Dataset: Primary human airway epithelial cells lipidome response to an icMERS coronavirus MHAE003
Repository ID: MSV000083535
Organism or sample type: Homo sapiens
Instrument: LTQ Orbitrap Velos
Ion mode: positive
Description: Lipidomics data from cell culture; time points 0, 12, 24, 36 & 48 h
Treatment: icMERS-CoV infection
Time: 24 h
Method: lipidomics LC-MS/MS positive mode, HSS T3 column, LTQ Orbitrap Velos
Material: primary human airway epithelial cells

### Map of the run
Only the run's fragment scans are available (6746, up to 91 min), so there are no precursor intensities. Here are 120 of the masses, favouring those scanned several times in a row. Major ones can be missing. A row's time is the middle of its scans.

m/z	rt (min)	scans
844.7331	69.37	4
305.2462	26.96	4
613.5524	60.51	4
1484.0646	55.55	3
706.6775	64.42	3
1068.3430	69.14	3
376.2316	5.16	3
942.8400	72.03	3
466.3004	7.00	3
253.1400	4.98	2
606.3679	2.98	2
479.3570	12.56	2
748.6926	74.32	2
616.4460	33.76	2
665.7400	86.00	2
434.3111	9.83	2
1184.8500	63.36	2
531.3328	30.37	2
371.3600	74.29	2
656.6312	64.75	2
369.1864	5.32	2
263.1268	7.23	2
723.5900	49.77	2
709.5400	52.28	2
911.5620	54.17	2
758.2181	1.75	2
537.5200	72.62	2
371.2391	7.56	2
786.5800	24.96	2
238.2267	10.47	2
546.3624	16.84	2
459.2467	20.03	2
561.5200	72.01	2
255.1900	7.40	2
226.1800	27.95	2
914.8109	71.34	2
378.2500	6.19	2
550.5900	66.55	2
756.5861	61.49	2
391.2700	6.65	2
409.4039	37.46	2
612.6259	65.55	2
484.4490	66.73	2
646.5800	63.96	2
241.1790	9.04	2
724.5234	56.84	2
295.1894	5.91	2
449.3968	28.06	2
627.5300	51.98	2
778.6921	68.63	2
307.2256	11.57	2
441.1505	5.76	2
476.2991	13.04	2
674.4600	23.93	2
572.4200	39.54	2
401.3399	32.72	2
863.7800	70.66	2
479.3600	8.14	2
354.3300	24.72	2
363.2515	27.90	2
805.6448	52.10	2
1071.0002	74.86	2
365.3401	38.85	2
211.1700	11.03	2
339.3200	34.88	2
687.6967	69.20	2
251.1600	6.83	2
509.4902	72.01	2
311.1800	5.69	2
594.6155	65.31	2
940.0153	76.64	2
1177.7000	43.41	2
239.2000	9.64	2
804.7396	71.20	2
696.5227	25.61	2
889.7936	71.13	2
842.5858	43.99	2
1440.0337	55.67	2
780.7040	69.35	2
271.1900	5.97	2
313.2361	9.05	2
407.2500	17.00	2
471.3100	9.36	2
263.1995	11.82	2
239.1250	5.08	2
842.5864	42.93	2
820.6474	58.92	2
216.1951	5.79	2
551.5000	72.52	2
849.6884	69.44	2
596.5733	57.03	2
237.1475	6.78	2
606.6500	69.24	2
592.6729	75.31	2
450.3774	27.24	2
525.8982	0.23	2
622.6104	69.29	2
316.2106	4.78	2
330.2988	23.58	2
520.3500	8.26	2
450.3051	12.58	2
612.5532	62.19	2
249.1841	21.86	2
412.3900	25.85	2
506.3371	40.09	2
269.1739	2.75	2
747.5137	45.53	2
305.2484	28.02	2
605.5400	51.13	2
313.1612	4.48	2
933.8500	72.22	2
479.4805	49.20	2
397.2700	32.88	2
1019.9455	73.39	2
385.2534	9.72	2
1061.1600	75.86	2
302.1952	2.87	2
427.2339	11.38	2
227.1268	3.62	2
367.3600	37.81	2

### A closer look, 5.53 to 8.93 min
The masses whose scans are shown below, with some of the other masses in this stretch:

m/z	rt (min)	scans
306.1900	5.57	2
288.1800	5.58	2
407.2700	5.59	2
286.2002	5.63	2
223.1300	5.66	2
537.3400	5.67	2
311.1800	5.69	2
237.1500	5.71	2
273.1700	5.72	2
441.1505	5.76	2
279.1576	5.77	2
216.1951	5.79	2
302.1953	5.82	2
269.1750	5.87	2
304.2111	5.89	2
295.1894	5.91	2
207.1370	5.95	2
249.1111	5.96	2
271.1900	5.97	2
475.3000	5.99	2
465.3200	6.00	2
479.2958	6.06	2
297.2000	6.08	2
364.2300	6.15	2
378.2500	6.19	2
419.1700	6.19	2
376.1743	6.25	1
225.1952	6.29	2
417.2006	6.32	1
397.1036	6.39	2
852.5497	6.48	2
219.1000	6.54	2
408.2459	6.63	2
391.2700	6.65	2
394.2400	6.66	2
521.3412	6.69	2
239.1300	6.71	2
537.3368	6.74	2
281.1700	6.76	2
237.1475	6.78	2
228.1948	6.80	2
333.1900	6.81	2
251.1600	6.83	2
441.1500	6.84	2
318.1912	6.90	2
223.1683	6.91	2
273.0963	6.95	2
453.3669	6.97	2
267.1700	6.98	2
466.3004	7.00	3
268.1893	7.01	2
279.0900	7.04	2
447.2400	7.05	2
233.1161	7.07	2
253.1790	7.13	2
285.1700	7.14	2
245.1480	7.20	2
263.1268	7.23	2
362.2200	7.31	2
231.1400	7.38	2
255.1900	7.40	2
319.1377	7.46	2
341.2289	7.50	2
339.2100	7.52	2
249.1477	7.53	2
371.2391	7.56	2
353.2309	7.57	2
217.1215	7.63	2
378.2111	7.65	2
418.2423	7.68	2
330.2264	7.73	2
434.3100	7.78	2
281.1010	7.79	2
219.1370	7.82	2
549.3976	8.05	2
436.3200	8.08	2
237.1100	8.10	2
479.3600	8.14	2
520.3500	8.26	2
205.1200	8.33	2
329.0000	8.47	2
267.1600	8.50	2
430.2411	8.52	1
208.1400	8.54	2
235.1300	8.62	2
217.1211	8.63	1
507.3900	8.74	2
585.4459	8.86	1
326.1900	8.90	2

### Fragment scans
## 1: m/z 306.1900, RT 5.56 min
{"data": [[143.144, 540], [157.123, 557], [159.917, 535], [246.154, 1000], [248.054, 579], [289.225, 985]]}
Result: The ion is C14H28NO6+. This ion alone may not settle the call.

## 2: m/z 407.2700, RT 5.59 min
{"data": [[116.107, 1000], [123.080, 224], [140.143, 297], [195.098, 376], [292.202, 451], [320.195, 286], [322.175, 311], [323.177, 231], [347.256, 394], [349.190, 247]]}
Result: Fragments with one fitting formula: 140.143 C9H18N+.

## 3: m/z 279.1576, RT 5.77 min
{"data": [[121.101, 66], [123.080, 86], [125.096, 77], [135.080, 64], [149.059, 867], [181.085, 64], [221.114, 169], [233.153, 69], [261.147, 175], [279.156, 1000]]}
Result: Candidate ion formulas, none certain: C16H23O4+, score 0.87. Assuming C16H23O4+: assigned product ions: 261.147 C16H21O3+, 233.153 C15H21O2+, 181.085 C10H13O3+, 149.059 C9H9O2+, 135.080 C9H11O+, 125.096 C8H13O+, 123.080 C8H11O+, 121.101 C9H13+. Losses from the precursor: H2O to 261.147.

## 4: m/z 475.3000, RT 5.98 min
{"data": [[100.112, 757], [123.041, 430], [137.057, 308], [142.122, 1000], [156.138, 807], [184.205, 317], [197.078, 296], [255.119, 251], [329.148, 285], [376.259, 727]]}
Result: Fragments with one fitting formula: 156.138 C9H18NO+, 100.112 C6H14N+.

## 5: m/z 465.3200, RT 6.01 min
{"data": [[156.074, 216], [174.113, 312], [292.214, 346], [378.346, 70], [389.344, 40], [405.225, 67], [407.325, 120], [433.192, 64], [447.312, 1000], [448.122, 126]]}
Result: Losses from the precursor: H2O to 447.312. Fragments with one fitting formula: 174.113 C8H16NO3+.

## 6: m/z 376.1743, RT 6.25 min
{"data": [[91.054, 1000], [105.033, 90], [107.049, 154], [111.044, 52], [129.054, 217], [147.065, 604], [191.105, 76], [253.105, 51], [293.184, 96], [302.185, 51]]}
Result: Likely formula C20H22O6 ([M+NH4]+, ion C20H26NO6+).
Fragment ions: m/z 91.054 C7H7+ | m/z 105.033 C7H5O+ | m/z 107.049 C7H7O+ | m/z 111.044 C6H7O2+ | m/z 129.054 C6H9O3+ | m/z 147.065 C6H11O4+ | m/z 191.105 C12H15O2+ (C8H11NO4 lost)
Ranked candidates for C20H22O6 [M+NH4]+: OCC(O)C1OC(c2ccccc2)OC2COC(c3ccccc3)OC21 (0.13) | OC1COC(c2ccccc2)OC1C(O)C1COC(c2ccccc2)O1 (0.08) | OCC1OC(c2ccccc2)OC2C(CO)OC(c3ccccc3)OC12 (0.08) | OC(C1COC(c2ccccc2)O1)C(O)C1COC(c2ccccc2)O1 (0.07) | OC1COC(c2ccccc2)OC(C2COC(c3ccccc3)O2)C1O (0.05) | other (0.59)

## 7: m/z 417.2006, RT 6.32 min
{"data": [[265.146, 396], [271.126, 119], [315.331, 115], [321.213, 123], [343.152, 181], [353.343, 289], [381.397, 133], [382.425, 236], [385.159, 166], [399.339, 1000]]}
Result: Ion formula probably C22H29N2O6+. This ion alone may not settle the call. Much of the strong signal is not assigned to this ion.

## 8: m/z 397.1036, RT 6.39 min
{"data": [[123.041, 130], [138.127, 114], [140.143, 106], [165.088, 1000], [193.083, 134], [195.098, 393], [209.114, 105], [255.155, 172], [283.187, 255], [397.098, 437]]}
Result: Fragments with one fitting formula: 140.143 C9H18N+, 138.127 C9H16N+.

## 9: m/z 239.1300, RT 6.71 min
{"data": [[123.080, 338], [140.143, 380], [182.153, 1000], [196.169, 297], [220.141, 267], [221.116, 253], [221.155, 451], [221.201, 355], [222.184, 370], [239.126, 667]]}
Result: Unknown.

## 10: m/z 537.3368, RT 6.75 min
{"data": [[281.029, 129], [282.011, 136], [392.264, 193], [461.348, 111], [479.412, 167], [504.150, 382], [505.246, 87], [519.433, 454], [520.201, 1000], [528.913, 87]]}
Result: Reads as siloxane background ion. This scan alone may not settle the call.

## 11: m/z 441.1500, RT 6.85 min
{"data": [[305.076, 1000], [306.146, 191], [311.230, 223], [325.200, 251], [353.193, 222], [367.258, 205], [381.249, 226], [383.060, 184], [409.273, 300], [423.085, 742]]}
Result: The ion is C22H26NaO8+. This scan alone may not settle the call. Much of the strong signal is not assigned to this ion.

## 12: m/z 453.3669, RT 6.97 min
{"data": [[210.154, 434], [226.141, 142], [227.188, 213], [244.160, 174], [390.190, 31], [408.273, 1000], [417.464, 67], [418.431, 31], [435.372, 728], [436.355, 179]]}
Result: Ion formula probably C26H49N2O4+. This scan alone may not settle the call. Much of the strong signal is not assigned to this ion.

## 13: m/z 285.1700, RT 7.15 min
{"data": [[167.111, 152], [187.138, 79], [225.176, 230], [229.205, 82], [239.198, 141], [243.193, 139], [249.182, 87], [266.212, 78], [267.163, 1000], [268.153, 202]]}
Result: Candidate ion formulas, none certain: C14H26N2O2P+, score 0.48.

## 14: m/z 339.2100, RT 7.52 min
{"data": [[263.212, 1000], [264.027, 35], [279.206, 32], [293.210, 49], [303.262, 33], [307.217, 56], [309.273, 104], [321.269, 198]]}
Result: Candidate ion formulas, none certain: C16H36O3PS+, score 0.08.

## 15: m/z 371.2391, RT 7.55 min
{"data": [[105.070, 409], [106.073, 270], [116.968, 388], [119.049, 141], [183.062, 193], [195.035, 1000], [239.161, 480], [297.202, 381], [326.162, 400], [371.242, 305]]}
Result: Fragments with one fitting formula: 105.070 C8H9+.

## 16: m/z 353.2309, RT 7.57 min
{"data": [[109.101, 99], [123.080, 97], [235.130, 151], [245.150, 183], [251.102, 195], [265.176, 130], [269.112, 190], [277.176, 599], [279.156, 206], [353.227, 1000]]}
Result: Fragments with one fitting formula: 109.101 C8H13+.

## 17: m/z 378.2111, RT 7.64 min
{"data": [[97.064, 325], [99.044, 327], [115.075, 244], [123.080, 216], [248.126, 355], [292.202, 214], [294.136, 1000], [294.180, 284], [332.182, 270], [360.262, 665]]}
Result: Fragments with one fitting formula: 123.080 C8H11O+, 115.075 C6H11O2+, 99.044 C5H7O2+.

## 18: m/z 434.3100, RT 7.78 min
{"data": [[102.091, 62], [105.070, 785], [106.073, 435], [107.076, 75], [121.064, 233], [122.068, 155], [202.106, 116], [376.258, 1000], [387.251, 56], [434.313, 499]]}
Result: Fragments with one fitting formula: 105.070 C8H9+, 102.091 C5H12NO+.

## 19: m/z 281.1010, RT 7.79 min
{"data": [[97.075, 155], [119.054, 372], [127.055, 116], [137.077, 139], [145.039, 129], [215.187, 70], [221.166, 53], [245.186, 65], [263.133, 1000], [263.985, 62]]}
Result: The ion is C14H17O6+. This scan alone may not settle the call. Much of the strong signal is not assigned to this ion.

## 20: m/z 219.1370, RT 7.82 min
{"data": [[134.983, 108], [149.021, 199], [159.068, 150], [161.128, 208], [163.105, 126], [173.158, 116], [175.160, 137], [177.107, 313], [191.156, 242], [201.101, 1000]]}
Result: The ion is C14H19O2+. This scan alone may not settle the call. Much of the strong signal is not assigned to this ion.

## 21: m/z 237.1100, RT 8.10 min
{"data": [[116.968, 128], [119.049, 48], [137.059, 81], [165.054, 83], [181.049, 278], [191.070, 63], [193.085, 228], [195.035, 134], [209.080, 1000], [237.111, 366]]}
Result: Likely formula C13H16O4 ([M+H]+, ion C13H17O4+).
Fragment ions: m/z 119.049 C8H7O+ (C5H10O3 lost) | m/z 137.059 C8H9O2+ (C5H8O2 lost) | m/z 165.054 C9H9O3+ (C4H8O lost) | m/z 181.049 C9H9O4+ (C4H8 lost) | m/z 191.070 C11H11O3+ (C2H6O lost) | m/z 193.085 C11H13O3+ (C2H4O lost) | m/z 209.080 C11H13O4+ (C2H4 lost) | m/z 237.111 precursor

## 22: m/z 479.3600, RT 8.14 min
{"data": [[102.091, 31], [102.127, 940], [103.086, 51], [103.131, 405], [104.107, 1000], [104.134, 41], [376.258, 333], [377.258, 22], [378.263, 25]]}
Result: Fragments with one fitting formula: 104.107 C5H14NO+, 103.086 C4H11N2O+, 102.127 C6H16N+.

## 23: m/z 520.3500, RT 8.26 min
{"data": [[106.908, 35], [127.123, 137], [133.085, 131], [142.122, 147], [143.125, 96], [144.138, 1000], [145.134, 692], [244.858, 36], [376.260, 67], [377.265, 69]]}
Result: Fragments with one fitting formula: 145.134 C7H17N2O+, 127.123 C7H15N2+.

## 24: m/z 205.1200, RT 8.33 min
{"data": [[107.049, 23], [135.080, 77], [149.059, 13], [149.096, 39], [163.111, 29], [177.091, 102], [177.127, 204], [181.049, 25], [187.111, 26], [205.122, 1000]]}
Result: Likely formula C13H16O2 ([M+H]+, ion C13H17O2+).
Fragment ions: m/z 107.049 C7H7O+ (C6H10O lost) | m/z 135.080 C9H11O+ (C4H6O lost) | m/z 149.059 C9H9O2+ (C4H8 lost) | m/z 149.096 C10H13O+ (C3H4O lost) | m/z 163.111 C11H15O+ (C2H2O lost) | m/z 177.091 C11H13O2+ (C2H4 lost) | m/z 177.127 C12H17O+ (CO lost) | m/z 187.111 C13H15O+ (H2O lost) | m/z 205.122 precursor

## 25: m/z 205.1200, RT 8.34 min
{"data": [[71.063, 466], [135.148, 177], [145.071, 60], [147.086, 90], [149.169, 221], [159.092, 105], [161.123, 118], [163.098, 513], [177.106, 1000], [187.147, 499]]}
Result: Ion formula probably C13H17O2+. This scan alone may not settle the call. Much of the strong signal is not assigned to this ion.

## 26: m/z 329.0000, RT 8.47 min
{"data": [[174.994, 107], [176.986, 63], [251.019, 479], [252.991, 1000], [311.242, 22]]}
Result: Likely formula C10H14N2O4S2 ([M+K]+, ion C10H14KN2O4S2+). Likely class: Benzene and substituted derivatives. This scan alone may not settle the call.
Fragment ions: m/z 174.994 C3H8KN2O2S+ (C7H6O2S lost) | m/z 252.991 C9H10KO4S+ (CH4N2S lost)

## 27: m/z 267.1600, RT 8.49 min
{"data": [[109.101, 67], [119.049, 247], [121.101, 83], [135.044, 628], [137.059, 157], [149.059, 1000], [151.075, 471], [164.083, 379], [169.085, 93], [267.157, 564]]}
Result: Likely formula C15H22O4 ([M+H]+, ion C15H23O4+).
Fragment ions: m/z 109.101 C8H13+ (C7H10O4 lost) | m/z 119.049 C8H7O+ (C7H16O3 lost) | m/z 121.101 C9H13+ (C6H10O4 lost) | m/z 135.044 C8H7O2+ (C7H16O2 lost) | m/z 137.059 C8H9O2+ (C7H14O2 lost) | m/z 149.059 C9H9O2+ (C6H14O2 lost) | m/z 151.075 C9H11O2+ (C6H12O2 lost) | m/z 164.083 C10H12O2+• | m/z 169.085 C9H13O3+ (C6H10O lost) | m/z 267.157 precursor

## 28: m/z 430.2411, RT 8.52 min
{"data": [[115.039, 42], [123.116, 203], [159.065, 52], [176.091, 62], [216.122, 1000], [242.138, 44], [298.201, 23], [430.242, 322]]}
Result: Likely COC(=O)CCC(=O)OCCN1C(C)(C)CC(OC(=O)CCC(=O)OC)CC1(C)C (C21H35NO8, [M+H]+). Likely class: Carboxylic acids and derivatives.
Fragment ions: m/z 115.039 C5H7O3+ (piece *C(=O)CCC(=O)OC) | m/z 123.116 C9H15+ | m/z 159.065 C7H11O4+ (piece *CCOC(=O)CCC(=O)OC) | m/z 176.091 C7H14NO4+ | m/z 216.122 C10H18NO4+ | m/z 242.138 C12H20NO4+ (C9H16O4 lost) | m/z 430.242 precursor
Ranked candidates for C21H35NO8 [M+H]+: COC(=O)CCC(=O)OCCN1C(C)(C)CC(OC(=O)CCC(=O)OC)CC1(C)C (0.76) | other (0.24)

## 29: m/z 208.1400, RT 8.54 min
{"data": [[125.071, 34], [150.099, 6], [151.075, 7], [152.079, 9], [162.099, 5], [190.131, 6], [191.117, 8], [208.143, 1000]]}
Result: Candidate ion formulas, none certain: C9H19N3NaO+, score 0.27. Losses from the precursor: C2H6O to 162.099, C4H8 to 152.079.

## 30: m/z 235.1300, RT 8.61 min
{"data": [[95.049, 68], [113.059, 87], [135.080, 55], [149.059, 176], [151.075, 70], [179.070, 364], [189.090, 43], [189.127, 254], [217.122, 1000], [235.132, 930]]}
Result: Likely formula C14H18O3 ([M+H]+, ion C14H19O3+).
Fragment ions: m/z 95.049 C6H7O+ (C8H12O2 lost) | m/z 113.059 C6H9O2+ (C8H10O lost) | m/z 135.080 C9H11O+ (C5H8O2 lost) | m/z 149.059 C9H9O2+ (C5H10O lost) | m/z 151.075 C9H11O2+ (C5H8O lost) | m/z 179.070 C10H11O3+ (C4H8 lost) | m/z 189.090 C12H13O2+ (C2H6O lost) | m/z 189.127 C13H17O+ (CH2O2 lost) | m/z 217.122 C14H17O2+ (H2O lost) | m/z 235.132 precursor

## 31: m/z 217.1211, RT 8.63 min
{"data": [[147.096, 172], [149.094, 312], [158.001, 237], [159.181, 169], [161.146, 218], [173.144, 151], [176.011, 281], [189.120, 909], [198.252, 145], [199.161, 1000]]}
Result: Ion formula probably C14H17O2+. This scan alone may not settle the call. Much of the strong signal is not assigned to this ion.

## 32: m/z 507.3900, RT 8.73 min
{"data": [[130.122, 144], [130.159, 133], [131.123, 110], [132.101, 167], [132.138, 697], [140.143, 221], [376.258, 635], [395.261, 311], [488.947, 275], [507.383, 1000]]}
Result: Fragments with one fitting formula: 140.143 C9H18N+, 132.138 C7H18NO+, 130.159 C8H20N+.

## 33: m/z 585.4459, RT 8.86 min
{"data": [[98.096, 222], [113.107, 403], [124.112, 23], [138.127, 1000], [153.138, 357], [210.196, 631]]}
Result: Fragments with one fitting formula: 153.138 C9H17N2+, 138.127 C9H16N+, 113.107 C6H13N2+, 98.096 C6H12N+.

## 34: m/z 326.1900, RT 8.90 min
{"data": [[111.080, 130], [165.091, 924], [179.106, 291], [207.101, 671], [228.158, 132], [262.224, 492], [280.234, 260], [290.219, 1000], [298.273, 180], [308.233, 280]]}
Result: No confident match or formula.

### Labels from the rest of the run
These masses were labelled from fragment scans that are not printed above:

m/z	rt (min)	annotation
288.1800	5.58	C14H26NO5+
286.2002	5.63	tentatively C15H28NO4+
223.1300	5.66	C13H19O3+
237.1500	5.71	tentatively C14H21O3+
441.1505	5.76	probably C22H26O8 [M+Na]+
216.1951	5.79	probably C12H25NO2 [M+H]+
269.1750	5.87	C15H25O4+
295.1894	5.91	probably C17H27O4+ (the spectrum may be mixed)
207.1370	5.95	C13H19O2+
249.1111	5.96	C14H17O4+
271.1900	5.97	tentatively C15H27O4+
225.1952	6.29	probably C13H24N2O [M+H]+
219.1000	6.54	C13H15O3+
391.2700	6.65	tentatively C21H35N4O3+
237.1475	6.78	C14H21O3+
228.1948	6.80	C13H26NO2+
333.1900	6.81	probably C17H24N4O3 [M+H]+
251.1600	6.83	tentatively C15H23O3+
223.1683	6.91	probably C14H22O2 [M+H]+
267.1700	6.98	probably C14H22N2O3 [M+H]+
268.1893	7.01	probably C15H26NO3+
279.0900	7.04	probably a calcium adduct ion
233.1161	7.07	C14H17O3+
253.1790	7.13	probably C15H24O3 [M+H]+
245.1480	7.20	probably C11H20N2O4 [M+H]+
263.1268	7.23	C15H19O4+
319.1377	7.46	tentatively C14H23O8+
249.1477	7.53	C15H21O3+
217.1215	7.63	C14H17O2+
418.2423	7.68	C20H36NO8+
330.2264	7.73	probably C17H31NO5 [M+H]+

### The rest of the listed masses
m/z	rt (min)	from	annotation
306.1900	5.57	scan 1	probably C14H28NO6+
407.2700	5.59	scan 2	not assigned
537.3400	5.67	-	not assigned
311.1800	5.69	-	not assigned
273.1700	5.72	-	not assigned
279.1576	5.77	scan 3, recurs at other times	not assigned (perhaps background, or a peak's tail)
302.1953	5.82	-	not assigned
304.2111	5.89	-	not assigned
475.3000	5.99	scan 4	not assigned
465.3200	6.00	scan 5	not assigned
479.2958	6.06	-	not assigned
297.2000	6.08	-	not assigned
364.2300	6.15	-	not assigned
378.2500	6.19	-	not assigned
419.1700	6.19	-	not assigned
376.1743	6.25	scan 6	probably C20H22O6 [M+NH4]+
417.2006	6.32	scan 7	tentatively C22H29N2O6+ (the spectrum may be mixed)
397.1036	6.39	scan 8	not assigned
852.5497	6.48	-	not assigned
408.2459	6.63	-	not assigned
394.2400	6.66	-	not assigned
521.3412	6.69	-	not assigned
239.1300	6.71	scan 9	not assigned
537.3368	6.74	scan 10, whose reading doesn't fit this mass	not assigned
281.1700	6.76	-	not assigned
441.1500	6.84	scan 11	probably C22H26NaO8+ (the spectrum may be mixed)
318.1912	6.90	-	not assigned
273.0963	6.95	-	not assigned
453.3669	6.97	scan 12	tentatively C26H49N2O4+ (the spectrum may be mixed)
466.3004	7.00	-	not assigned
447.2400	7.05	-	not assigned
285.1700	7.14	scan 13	not assigned
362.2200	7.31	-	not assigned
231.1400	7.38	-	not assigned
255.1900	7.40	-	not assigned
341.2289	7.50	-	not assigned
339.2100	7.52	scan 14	not assigned
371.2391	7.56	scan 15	not assigned
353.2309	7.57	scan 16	not assigned
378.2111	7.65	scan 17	not assigned
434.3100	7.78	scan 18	not assigned
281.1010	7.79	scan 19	probably C14H17O6+ (the spectrum may be mixed)
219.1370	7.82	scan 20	probably C14H19O2+ (the spectrum may be mixed)
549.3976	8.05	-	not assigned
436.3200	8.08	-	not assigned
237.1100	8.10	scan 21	probably C13H16O4 [M+H]+
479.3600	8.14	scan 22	not assigned
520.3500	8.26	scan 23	not assigned
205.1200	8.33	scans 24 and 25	probably C13H16O2 [M+H]+
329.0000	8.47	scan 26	probably C10H14N2O4S2 [M+K]+
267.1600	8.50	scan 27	probably C15H22O4 [M+H]+
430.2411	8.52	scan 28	likely COC(=O)CCC(=O)OCCN1C(C)(C)CC(OC(=O)CCC(=O)OC)CC1(C)C, C21H35NO8 [M+H]+, usually a lab contaminant
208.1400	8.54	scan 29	not assigned
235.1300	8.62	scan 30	probably C14H18O3 [M+H]+
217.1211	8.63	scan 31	tentatively C14H17O2+ (the spectrum may be mixed)
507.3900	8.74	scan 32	not assigned
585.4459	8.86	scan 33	not assigned
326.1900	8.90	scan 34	not assigned